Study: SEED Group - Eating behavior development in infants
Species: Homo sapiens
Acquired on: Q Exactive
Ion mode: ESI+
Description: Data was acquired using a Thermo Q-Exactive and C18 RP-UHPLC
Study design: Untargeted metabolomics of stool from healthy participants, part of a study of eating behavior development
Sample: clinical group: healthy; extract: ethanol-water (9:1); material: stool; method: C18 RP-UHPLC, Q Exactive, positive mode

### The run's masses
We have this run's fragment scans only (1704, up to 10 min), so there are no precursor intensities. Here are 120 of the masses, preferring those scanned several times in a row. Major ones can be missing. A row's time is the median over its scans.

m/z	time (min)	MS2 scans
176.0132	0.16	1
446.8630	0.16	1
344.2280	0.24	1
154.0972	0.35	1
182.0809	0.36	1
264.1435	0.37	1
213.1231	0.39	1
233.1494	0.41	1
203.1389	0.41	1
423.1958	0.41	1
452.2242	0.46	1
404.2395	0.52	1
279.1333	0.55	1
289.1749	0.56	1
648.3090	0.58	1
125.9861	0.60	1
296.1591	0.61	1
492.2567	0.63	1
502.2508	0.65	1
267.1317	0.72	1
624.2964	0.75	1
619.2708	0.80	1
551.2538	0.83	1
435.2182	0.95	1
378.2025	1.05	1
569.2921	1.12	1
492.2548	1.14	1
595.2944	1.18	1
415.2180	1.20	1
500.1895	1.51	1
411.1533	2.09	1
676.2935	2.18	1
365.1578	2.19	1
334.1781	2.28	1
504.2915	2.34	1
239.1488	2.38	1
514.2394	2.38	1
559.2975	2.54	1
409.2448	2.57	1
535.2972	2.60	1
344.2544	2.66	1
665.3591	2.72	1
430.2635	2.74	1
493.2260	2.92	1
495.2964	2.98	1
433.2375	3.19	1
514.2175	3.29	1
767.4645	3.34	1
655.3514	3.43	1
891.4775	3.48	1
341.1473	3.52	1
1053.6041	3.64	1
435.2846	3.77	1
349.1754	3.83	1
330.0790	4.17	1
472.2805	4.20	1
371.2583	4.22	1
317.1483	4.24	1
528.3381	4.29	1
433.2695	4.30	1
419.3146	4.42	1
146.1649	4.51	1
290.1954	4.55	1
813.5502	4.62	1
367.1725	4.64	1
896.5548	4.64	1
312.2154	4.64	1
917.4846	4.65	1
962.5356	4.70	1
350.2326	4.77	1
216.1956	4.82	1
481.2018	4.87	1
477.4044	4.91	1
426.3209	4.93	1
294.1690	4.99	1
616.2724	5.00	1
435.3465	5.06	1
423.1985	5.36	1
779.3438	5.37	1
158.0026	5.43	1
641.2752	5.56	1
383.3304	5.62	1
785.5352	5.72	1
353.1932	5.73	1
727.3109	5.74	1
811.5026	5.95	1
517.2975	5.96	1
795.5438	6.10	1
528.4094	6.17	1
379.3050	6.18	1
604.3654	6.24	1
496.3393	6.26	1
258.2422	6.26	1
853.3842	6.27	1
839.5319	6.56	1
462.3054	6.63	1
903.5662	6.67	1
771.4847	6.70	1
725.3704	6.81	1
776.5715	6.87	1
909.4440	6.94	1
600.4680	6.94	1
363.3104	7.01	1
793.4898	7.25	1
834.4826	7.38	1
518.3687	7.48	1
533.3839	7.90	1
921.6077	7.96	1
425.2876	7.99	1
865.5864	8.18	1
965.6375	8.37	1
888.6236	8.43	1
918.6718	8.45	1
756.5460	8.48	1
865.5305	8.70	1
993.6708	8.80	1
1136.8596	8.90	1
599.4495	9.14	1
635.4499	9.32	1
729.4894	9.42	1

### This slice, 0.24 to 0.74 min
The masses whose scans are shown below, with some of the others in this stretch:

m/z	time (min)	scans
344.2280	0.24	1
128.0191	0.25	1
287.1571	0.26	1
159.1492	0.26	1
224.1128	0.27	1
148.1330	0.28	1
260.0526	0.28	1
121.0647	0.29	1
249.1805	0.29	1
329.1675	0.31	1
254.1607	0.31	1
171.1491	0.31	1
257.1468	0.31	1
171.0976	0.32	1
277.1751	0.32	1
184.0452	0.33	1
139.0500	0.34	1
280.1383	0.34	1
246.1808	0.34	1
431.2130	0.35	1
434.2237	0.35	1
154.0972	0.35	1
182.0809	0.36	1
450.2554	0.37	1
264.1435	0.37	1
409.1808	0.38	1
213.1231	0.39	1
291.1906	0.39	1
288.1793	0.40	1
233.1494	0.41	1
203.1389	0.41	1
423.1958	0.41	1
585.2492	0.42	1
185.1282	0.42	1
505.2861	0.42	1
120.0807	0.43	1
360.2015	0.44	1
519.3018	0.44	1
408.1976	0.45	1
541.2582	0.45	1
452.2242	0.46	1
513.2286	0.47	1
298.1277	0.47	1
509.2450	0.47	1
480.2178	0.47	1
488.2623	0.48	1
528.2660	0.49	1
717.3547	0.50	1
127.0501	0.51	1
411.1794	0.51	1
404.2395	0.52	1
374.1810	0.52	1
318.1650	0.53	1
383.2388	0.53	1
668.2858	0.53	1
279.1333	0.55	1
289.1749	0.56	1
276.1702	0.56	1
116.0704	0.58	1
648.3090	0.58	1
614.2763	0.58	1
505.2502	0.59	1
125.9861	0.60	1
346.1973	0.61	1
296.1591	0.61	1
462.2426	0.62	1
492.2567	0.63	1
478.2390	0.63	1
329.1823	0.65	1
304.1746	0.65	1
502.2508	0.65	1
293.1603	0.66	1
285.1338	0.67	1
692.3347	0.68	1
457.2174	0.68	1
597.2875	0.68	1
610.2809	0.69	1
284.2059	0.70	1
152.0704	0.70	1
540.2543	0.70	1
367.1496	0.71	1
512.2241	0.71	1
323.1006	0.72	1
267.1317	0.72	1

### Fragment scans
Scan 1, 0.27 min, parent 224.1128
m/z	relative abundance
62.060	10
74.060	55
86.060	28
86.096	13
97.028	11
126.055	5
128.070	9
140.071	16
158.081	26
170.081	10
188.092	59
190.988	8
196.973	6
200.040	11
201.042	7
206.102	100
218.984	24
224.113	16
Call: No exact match. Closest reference: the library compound, CC(NC(C=O)C(O)C(O)C(O)CO)C(O)O ([M+H]+ 254.1234), shifted by -30.0106 (-CH2O). 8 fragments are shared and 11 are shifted. Formula C8H17NO6, [M+H]+. The scaffold is a hypothesis.

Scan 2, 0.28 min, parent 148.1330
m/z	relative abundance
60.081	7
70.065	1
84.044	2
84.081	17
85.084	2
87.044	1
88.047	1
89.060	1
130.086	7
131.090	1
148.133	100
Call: The ion is C7H18NO2+. Confidence 0.95.
Structure candidates for C7H18NO2 [M]+, most likely first: 10% 2,2-dimethoxyethyl(trimethyl)azanium, COC(C[N+](C)(C)C)OC; 9% 2,4-dihydroxybutyl(trimethyl)azanium, C[N+](C)(C)CC(O)CCO; 5% 2-(2-hydroxyethoxy)ethyl-trimethylazanium, C[N+](C)(C)CCOCCO; 4% CC(O)C(O)C[N+](C)(C)C (in silico); 72% not listed

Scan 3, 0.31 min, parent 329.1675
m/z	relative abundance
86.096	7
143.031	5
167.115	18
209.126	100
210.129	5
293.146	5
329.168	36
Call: C13H26N2NaO6+; most likely C13H26N2O6 as [M+Na]+. No structure assigned. Confidence 0.99.
Structure candidates for C13H26N2O6 [M+Na]+, most likely first: 5% CC(=O)NCCCCCNC(C=O)C(O)C(O)C(O)CO (in silico); 5% CC(=O)NCCCCCNC1OC(CO)C(O)C(O)C1O (in silico); 3% CC(=O)NCCCCCNC1C(O)OC(CO)C(O)C1O (in silico); 87% not listed

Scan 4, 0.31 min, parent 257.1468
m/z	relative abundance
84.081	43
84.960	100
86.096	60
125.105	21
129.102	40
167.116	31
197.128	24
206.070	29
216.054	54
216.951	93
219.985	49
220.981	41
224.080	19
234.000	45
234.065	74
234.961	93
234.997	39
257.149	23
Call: Neutral losses: C5H8O4 to 125.105. The ion is C10H22N2NaO4+. This ion alone may not settle the call. Some main peaks are unassigned, so the spectrum may be mixed.

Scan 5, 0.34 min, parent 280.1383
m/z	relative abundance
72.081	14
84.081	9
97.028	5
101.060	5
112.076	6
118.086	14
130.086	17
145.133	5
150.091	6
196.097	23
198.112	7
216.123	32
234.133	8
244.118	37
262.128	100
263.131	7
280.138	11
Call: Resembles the [M+H]+ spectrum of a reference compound (CC(C)CC(NC(C=O)C(O)C(O)C(O)CO)C(=O)O, m/z 294.1547); the precursor differs by -CH2. (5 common, 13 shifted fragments) Formula C11H21NO7, [M+H]+. The scaffold is a hypothesis.

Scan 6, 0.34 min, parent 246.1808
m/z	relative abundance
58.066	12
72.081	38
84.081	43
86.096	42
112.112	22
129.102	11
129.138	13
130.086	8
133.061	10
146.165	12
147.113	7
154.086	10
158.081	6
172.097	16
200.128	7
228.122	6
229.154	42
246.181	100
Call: C11H24N3O3+; most likely C11H23N3O3 as [M+H]+. No structure assigned. Confidence 0.97. Likely class: Carboxylic acids and derivatives.
Structure candidates for C11H23N3O3 [M+H]+, most likely first: 45% N8-succinylspermidine, NCCCNCCCCNC(=O)CCC(=O)O; 55% not listed

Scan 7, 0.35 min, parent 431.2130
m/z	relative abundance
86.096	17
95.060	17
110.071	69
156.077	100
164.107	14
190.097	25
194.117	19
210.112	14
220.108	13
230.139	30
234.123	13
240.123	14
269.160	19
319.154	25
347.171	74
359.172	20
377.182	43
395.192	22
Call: C18H31N4O8+; most likely C18H30N4O8 as [M+H]+. No structure assigned. Confidence 0.94. Likely class: Carboxylic acids and derivatives.
Structure candidates for C18H30N4O8 [M+H]+, most likely first: 6% CC(C)CC(NCC(=O)C(O)C(O)C(O)CO)C(=O)NC(Cc1cnc[nH]1)C(=O)O (in silico); 4% CCC(C)C(NCC(=O)C(O)C(O)C(O)CO)C(=O)NC(Cc1cnc[nH]1)C(=O)O (in silico); 90% not listed

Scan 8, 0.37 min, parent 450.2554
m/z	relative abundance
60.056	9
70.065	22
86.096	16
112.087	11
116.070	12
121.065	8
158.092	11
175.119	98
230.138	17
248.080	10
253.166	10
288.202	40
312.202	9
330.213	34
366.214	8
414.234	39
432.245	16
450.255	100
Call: C18H36N5O8+; most likely C18H35N5O8 as [M+H]+. No structure assigned. Confidence 0.98. Likely class: Carboxylic acids and derivatives.

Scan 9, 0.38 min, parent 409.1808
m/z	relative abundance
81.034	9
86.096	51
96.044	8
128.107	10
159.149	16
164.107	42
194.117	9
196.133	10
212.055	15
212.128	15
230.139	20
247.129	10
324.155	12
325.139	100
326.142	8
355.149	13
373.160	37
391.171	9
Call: C16H29N2O10+; most likely C16H28N2O10 as [M+H]+. No structure assigned. Confidence 0.96. Likely class: Carboxylic acids and derivatives.
Structure candidates for C16H28N2O10 [M+H]+, most likely first: 24% N-(1-deoxyfructos-1-yl)-isoleucyl-aspartate, CCC(C)C(NCC1(O)OCC(O)C(O)C1O)C(=O)NC(CC(=O)O)C(=O)O; 4% CC(C)CC(NCC(=O)C(O)C(O)C(O)CO)C(=O)NC(CC(=O)O)C(=O)O (in silico); 72% not listed

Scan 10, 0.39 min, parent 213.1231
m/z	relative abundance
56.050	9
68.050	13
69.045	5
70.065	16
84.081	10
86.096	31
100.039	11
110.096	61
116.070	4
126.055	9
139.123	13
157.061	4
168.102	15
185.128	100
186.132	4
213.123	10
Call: The ion is C10H17N2O3+. Possibly formed in the source. Confidence 0.91.

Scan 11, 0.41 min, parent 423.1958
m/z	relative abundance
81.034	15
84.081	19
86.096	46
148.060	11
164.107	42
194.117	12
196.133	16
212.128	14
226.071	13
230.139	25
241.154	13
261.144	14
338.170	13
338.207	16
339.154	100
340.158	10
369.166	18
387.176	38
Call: C17H31N2O10+; most likely C17H30N2O10 as [M+H]+. No structure assigned. Confidence 0.93. Likely class: Carboxylic acids and derivatives.
Structure candidates for C17H30N2O10 [M+H]+, most likely first: 14% N-Fructosyl isoleucylglutamate, CCC(C)C(NCC1(O)OCC(O)C(O)C1O)C(=O)NC(CCC(=O)O)C(=O)O; 10% CC(C)CC(NCC(=O)C(O)C(O)C(O)CO)C(=O)NC(CCC(=O)O)C(=O)O (in silico); 76% not listed

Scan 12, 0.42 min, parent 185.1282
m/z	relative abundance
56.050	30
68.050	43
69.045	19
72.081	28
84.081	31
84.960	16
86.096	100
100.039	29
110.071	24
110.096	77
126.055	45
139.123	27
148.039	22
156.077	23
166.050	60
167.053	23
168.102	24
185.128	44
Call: The ion is C9H17N2O2+. Confidence 0.99.

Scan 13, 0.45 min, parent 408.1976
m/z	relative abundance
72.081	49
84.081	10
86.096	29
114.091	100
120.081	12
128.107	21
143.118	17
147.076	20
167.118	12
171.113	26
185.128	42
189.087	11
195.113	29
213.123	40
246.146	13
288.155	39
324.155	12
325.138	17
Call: C16H30N3O9+; most likely C16H29N3O9 as [M+H]+. No structure assigned. Confidence 0.91.

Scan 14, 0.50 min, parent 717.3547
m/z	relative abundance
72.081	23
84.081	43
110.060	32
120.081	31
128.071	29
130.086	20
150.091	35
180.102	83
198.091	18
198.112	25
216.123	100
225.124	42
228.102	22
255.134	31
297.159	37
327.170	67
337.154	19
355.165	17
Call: Fragments with one fitting formula: 150.091 C9H12NO+, 128.071 C6H10NO2+, 120.081 C8H10N+, 110.060 C6H8NO+, 84.081 C5H10N+. Often a marker: 120.081 (phenylalanine immonium), 84.081 (lysine or pipecolate immonium); isomers are possible. Formula candidates: C32H53N4O14+, score 0.09. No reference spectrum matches.

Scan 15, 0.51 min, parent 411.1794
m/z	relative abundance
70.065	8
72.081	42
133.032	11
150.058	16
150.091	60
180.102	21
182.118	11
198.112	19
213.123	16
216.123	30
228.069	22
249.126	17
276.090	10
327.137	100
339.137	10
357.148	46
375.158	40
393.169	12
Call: C16H31N2O8S+; most likely C16H30N2O8S as [M+H]+. No structure assigned. Confidence 0.92. Likely class: Carboxylic acids and derivatives.
Structure candidates for C16H30N2O8S [M+H]+, most likely first: 7% CSCCC(NC(=O)C(NCC(=O)C(O)C(O)C(O)CO)C(C)C)C(=O)O (in silico); 3% CSCCC(NC(=O)C(NCC1(O)OCC(O)C(O)C1O)C(C)C)C(=O)O (in silico); 90% not listed

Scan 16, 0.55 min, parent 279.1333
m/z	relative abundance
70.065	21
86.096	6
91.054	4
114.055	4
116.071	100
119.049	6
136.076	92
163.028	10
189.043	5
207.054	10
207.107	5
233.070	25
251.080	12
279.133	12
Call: Tentative: tyrosyl-proline (C14H18N2O4, [M+H]+), NC(Cc1ccc(O)cc1)C(=O)N1CCCC1C(=O)O, or a close isomer. Class: Organic acids and derivatives / Carboxylic acids and derivatives.

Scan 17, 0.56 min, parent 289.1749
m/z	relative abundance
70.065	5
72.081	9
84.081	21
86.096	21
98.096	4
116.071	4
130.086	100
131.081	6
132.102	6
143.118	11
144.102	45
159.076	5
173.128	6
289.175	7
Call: C13H25N2O5+; most likely C13H24N2O5 as [M+H]+. No structure assigned. Confidence 0.74.

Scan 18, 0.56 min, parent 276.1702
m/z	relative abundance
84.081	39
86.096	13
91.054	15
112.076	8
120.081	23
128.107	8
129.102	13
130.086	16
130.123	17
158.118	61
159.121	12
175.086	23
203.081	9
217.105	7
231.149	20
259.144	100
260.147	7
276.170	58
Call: The ion is C15H22N3O2+. Confidence 1.00. Likely class: Carboxylic acids and derivatives.
Structure candidates for C15H21N3O2 [M+H]+, most likely first: 41% 3-(4-aminobutyl)-6-benzylpiperazine-2,5-dione, NCCCCC1NC(=O)C(Cc2ccccc2)NC1=O; 59% not listed

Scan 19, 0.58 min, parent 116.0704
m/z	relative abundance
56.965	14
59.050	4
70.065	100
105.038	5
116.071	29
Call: Neutral losses: CH2O2 to 70.065. [M+H]+ of C5H9NO2; a weak lead is Proline, O=C(O)C1CCCN1 or something close to it. Confidence 0.61. Likely class: Carboxylic acids and derivatives.
Structure candidates for C5H9NO2 [M+H]+, most likely first: 24% Proline, O=C(O)C1CCCN1; 76% not listed

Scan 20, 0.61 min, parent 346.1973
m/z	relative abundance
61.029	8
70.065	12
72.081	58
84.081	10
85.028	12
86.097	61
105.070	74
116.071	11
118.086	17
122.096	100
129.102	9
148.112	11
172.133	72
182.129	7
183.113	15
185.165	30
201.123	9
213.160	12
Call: C15H28N3O6+; most likely C15H27N3O6 as [M+H]+. No structure assigned. Confidence 0.98.

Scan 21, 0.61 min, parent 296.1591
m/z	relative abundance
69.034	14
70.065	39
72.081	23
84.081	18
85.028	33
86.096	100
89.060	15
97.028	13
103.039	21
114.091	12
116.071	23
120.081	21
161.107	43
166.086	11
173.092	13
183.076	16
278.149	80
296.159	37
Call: Appears at about the same time as scan 16, and the two masses fit one molecule, C14H18N2O4, as [M+H]+ there and [M+NH4]+ here. From this scan alone: Neutral losses: H2O to 278.149. Fragments with one fitting formula: 161.107 C10H13N2+, 116.071 C5H10NO2+, 86.096 C5H12N+, 85.028 C4H5O2+, 70.065 C4H8N+. Often a marker: 86.096 (leucine or isoleucine immonium), 70.065 (proline immonium); isomers are possible. Formula candidates: C14H22N3O4+, score 0.79. If right, neutral C14H21N3O4, [M+H]+. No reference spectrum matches.

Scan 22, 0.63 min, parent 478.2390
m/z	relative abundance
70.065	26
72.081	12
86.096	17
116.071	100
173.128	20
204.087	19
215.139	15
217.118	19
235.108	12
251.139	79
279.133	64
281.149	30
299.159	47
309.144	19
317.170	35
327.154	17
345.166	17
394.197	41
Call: C20H36N3O10+; most likely C20H35N3O10 as [M+H]+. No structure assigned. Confidence 0.79.
Structure candidates for C20H35N3O10 [M+H]+, most likely first: 7% CC(C)CC(NC(=O)C(CO)NCC(=O)C(O)C(O)C(O)CO)C(=O)N1CCCC1C(=O)O (in silico); 3% CCC(C)C(NC(=O)C(CO)NCC(=O)C(O)C(O)C(O)CO)C(=O)N1CCCC1C(=O)O (in silico); 90% not listed

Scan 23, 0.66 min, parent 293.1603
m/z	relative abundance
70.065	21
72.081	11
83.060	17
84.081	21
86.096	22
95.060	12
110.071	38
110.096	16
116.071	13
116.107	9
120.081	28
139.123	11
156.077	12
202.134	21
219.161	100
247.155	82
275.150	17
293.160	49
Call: C14H21N4O3+; most likely C14H20N4O3 as [M+H]+. No structure assigned. Confidence 0.74. Likely class: Carboxylic acids and derivatives.

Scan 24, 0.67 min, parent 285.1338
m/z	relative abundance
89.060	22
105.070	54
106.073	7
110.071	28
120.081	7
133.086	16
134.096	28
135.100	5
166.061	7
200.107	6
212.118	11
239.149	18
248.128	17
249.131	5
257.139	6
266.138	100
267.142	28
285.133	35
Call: Ion formula probably C15H17N4O2+.

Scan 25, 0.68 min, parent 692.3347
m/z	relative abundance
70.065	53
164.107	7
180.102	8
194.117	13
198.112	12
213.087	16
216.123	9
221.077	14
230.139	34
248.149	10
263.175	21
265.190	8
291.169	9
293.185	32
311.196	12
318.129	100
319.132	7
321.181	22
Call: Fragments with one fitting formula: 164.107 C10H14NO+, 70.065 C4H8N+. Often a marker: 70.065 (proline immonium); isomers are possible. No confident formula. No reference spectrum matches.

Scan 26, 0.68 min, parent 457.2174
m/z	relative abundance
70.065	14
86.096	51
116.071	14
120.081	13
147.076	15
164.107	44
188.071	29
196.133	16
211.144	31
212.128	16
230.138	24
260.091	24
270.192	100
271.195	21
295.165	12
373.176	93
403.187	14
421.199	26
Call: Neutral losses: 3 H2O to 403.187, C6H10O5 to 295.165. C21H33N2O9+; most likely C21H32N2O9 as [M+H]+. No structure assigned. Confidence 0.75. Likely class: Carboxylic acids and derivatives.

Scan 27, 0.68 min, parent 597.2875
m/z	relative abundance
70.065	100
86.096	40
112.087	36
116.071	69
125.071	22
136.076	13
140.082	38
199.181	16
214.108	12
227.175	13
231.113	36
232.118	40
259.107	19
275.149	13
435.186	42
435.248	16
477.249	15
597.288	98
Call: C26H41N6O10+; most likely C26H40N6O10 as [M+H]+. No structure assigned. Confidence 0.88. Likely class: Carboxylic acids and derivatives.

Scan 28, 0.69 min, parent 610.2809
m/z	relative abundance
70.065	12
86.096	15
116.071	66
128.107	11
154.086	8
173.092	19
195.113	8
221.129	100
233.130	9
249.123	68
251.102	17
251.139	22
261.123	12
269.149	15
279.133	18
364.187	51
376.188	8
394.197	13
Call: Fragments with one fitting formula: 173.092 C7H13N2O3+, 128.107 C7H14NO+, 116.071 C5H10NO2+, 86.096 C5H12N+, 70.065 C4H8N+. Often a marker: 86.096 (leucine or isoleucine immonium); isomers are possible. No confident formula. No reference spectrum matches.

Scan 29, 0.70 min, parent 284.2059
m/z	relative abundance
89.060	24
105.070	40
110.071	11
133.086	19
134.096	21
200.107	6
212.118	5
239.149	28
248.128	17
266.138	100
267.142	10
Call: Neutral losses: C2H7N to 239.149. The ion is C12H30NO6+. A better scan would help confirm this. Confidence 0.90.

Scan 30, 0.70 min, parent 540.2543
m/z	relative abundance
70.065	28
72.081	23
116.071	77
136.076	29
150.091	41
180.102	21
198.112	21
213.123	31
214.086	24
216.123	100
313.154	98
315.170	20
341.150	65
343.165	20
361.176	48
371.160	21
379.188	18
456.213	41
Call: C25H38N3O10+; most likely C25H37N3O10 as [M+H]+. No structure assigned. Confidence 0.90. Likely class: Carboxylic acids and derivatives.
Structure candidates for C25H37N3O10 [M+H]+, most likely first: 11% CC(C)C(NCC(=O)C(O)C(O)C(O)CO)C(=O)NC(Cc1ccc(O)cc1)C(=O)N1CCCC1C(=O)O (in silico); 6% CC(C)C(NC(=O)C(Cc1ccc(O)cc1)NCC(=O)C(O)C(O)C(O)CO)C(=O)N1CCCC1C(=O)O (in silico); 83% not listed

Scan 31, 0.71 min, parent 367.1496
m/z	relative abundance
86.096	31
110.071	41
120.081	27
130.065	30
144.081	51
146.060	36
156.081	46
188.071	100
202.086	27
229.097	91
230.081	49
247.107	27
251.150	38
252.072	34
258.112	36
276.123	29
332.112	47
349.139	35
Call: Neutral losses: H2O to 349.139, H2O + NH3 to 332.112. [M+H]+ of C17H22N2O7; best candidate, uncertain: Tryptophan 2-C-mannoside, NC(Cc1c(C2OC(CO)C(O)C(O)C2O)[nH]c2ccccc12)C(=O)O. Confidence 0.51.
Structure candidates for C17H22N2O7 [M+H]+, most likely first: 51% Tryptophan 2-C-mannoside, NC(Cc1c(C2OC(CO)C(O)C(O)C2O)[nH]c2ccccc12)C(=O)O; 12% 1-beta-D-Glucopyranosyl-L-tryptophan, NC(Cc1cn(C2OC(CO)C(O)C(O)C2O)c2ccccc12)C(=O)O; 7% O=C(O)C1Cc2c([nH]c3ccccc23)C(C(O)C(O)C(O)C(O)CO)N1; 3% NC(Cc1c[nH]c2ccccc12)C(=O)OC1C(O)OC(CO)C(O)C1O; 27% not listed

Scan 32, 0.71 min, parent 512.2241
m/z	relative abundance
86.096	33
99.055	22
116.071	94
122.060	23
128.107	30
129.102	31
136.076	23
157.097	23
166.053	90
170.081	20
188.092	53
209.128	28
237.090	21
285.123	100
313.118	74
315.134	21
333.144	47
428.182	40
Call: Fragments with one fitting formula: 129.102 C6H13N2O+, 128.107 C7H14NO+, 122.060 C7H8NO+, 116.071 C5H10NO2+, 86.096 C5H12N+. Often a marker: 86.096 (leucine or isoleucine immonium); isomers are possible. No confident formula. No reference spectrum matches.

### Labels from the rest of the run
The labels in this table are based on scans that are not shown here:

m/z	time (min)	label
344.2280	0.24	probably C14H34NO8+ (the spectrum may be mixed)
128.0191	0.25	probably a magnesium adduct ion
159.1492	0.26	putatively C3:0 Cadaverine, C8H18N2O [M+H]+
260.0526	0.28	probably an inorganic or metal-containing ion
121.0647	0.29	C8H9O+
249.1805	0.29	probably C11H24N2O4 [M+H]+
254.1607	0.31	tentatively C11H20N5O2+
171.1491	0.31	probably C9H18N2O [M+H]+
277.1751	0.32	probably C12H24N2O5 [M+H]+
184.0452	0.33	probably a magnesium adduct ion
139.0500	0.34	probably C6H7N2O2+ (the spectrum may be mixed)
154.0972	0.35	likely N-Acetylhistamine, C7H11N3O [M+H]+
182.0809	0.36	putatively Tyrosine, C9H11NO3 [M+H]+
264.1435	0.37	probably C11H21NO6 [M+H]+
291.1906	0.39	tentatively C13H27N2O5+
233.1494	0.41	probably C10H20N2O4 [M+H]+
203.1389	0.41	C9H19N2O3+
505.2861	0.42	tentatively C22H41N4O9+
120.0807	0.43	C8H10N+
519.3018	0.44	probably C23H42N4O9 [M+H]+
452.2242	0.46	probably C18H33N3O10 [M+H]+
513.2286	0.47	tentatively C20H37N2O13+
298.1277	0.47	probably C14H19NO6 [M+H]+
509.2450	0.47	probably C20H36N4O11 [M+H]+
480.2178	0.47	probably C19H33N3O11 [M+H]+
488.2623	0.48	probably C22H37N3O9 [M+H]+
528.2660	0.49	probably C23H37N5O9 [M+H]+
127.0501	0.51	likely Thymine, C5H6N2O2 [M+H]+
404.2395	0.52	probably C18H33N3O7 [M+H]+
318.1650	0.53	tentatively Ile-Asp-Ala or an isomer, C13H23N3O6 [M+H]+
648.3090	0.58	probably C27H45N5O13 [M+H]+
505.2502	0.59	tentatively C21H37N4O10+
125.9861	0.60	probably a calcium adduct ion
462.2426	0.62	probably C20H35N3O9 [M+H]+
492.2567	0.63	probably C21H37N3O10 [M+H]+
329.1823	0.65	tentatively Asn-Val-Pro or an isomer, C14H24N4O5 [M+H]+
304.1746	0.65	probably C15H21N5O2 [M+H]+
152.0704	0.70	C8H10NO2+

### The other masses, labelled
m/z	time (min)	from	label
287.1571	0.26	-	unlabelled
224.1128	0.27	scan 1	probably C8H17NO6 [M+H]+
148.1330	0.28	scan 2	C7H18NO2+
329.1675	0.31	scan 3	probably C13H26N2O6 [M+Na]+
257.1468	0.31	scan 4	probably C10H22N2NaO4+ (the spectrum may be mixed)
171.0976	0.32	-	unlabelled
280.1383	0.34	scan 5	probably C11H21NO7 [M+H]+
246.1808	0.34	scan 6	probably C11H23N3O3 [M+H]+
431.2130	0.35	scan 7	probably C18H30N4O8 [M+H]+
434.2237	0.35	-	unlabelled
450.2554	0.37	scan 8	probably C18H35N5O8 [M+H]+
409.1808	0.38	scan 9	probably C16H28N2O10 [M+H]+
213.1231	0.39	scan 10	C10H17N2O3+
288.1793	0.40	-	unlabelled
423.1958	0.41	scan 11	probably C17H30N2O10 [M+H]+
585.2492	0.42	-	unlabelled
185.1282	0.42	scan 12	C9H17N2O2+
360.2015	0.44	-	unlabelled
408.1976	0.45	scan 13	probably C16H29N3O9 [M+H]+
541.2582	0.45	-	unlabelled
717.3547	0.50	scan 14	unlabelled
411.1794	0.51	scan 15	probably C16H30N2O8S [M+H]+
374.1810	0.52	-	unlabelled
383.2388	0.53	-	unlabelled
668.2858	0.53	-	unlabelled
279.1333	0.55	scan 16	tentatively tyrosyl-proline or an isomer, C14H18N2O4 [M+H]+
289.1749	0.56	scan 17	probably C13H24N2O5 [M+H]+
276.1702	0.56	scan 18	C15H22N3O2+
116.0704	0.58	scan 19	tentatively Proline or an isomer, C5H9NO2 [M+H]+
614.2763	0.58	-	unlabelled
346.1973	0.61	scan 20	probably C15H27N3O6 [M+H]+
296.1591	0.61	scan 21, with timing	probably [M+NH4]+ of the molecule that gives 279.1333 (tentatively tyrosyl-proline or an isomer)
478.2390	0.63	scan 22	probably C20H35N3O10 [M+H]+
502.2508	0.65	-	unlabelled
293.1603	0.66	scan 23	probably C14H20N4O3 [M+H]+
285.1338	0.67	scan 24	tentatively C15H17N4O2+
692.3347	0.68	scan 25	unlabelled
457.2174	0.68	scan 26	probably C21H32N2O9 [M+H]+
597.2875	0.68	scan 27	probably C26H40N6O10 [M+H]+
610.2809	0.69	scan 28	unlabelled
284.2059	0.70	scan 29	probably C12H30NO6+
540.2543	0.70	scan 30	probably C25H37N3O10 [M+H]+
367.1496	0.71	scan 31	tentatively Tryptophan 2-C-mannoside, C17H22N2O7 [M+H]+
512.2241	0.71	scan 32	unlabelled
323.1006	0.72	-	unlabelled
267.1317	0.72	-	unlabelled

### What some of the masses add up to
- At 0.55 min, 2 masses probably come from one molecule, tentatively tyrosyl-proline or an isomer (C14H18N2O4): 279.1333 [M+H]+ and 296.1591 [M+NH4]+.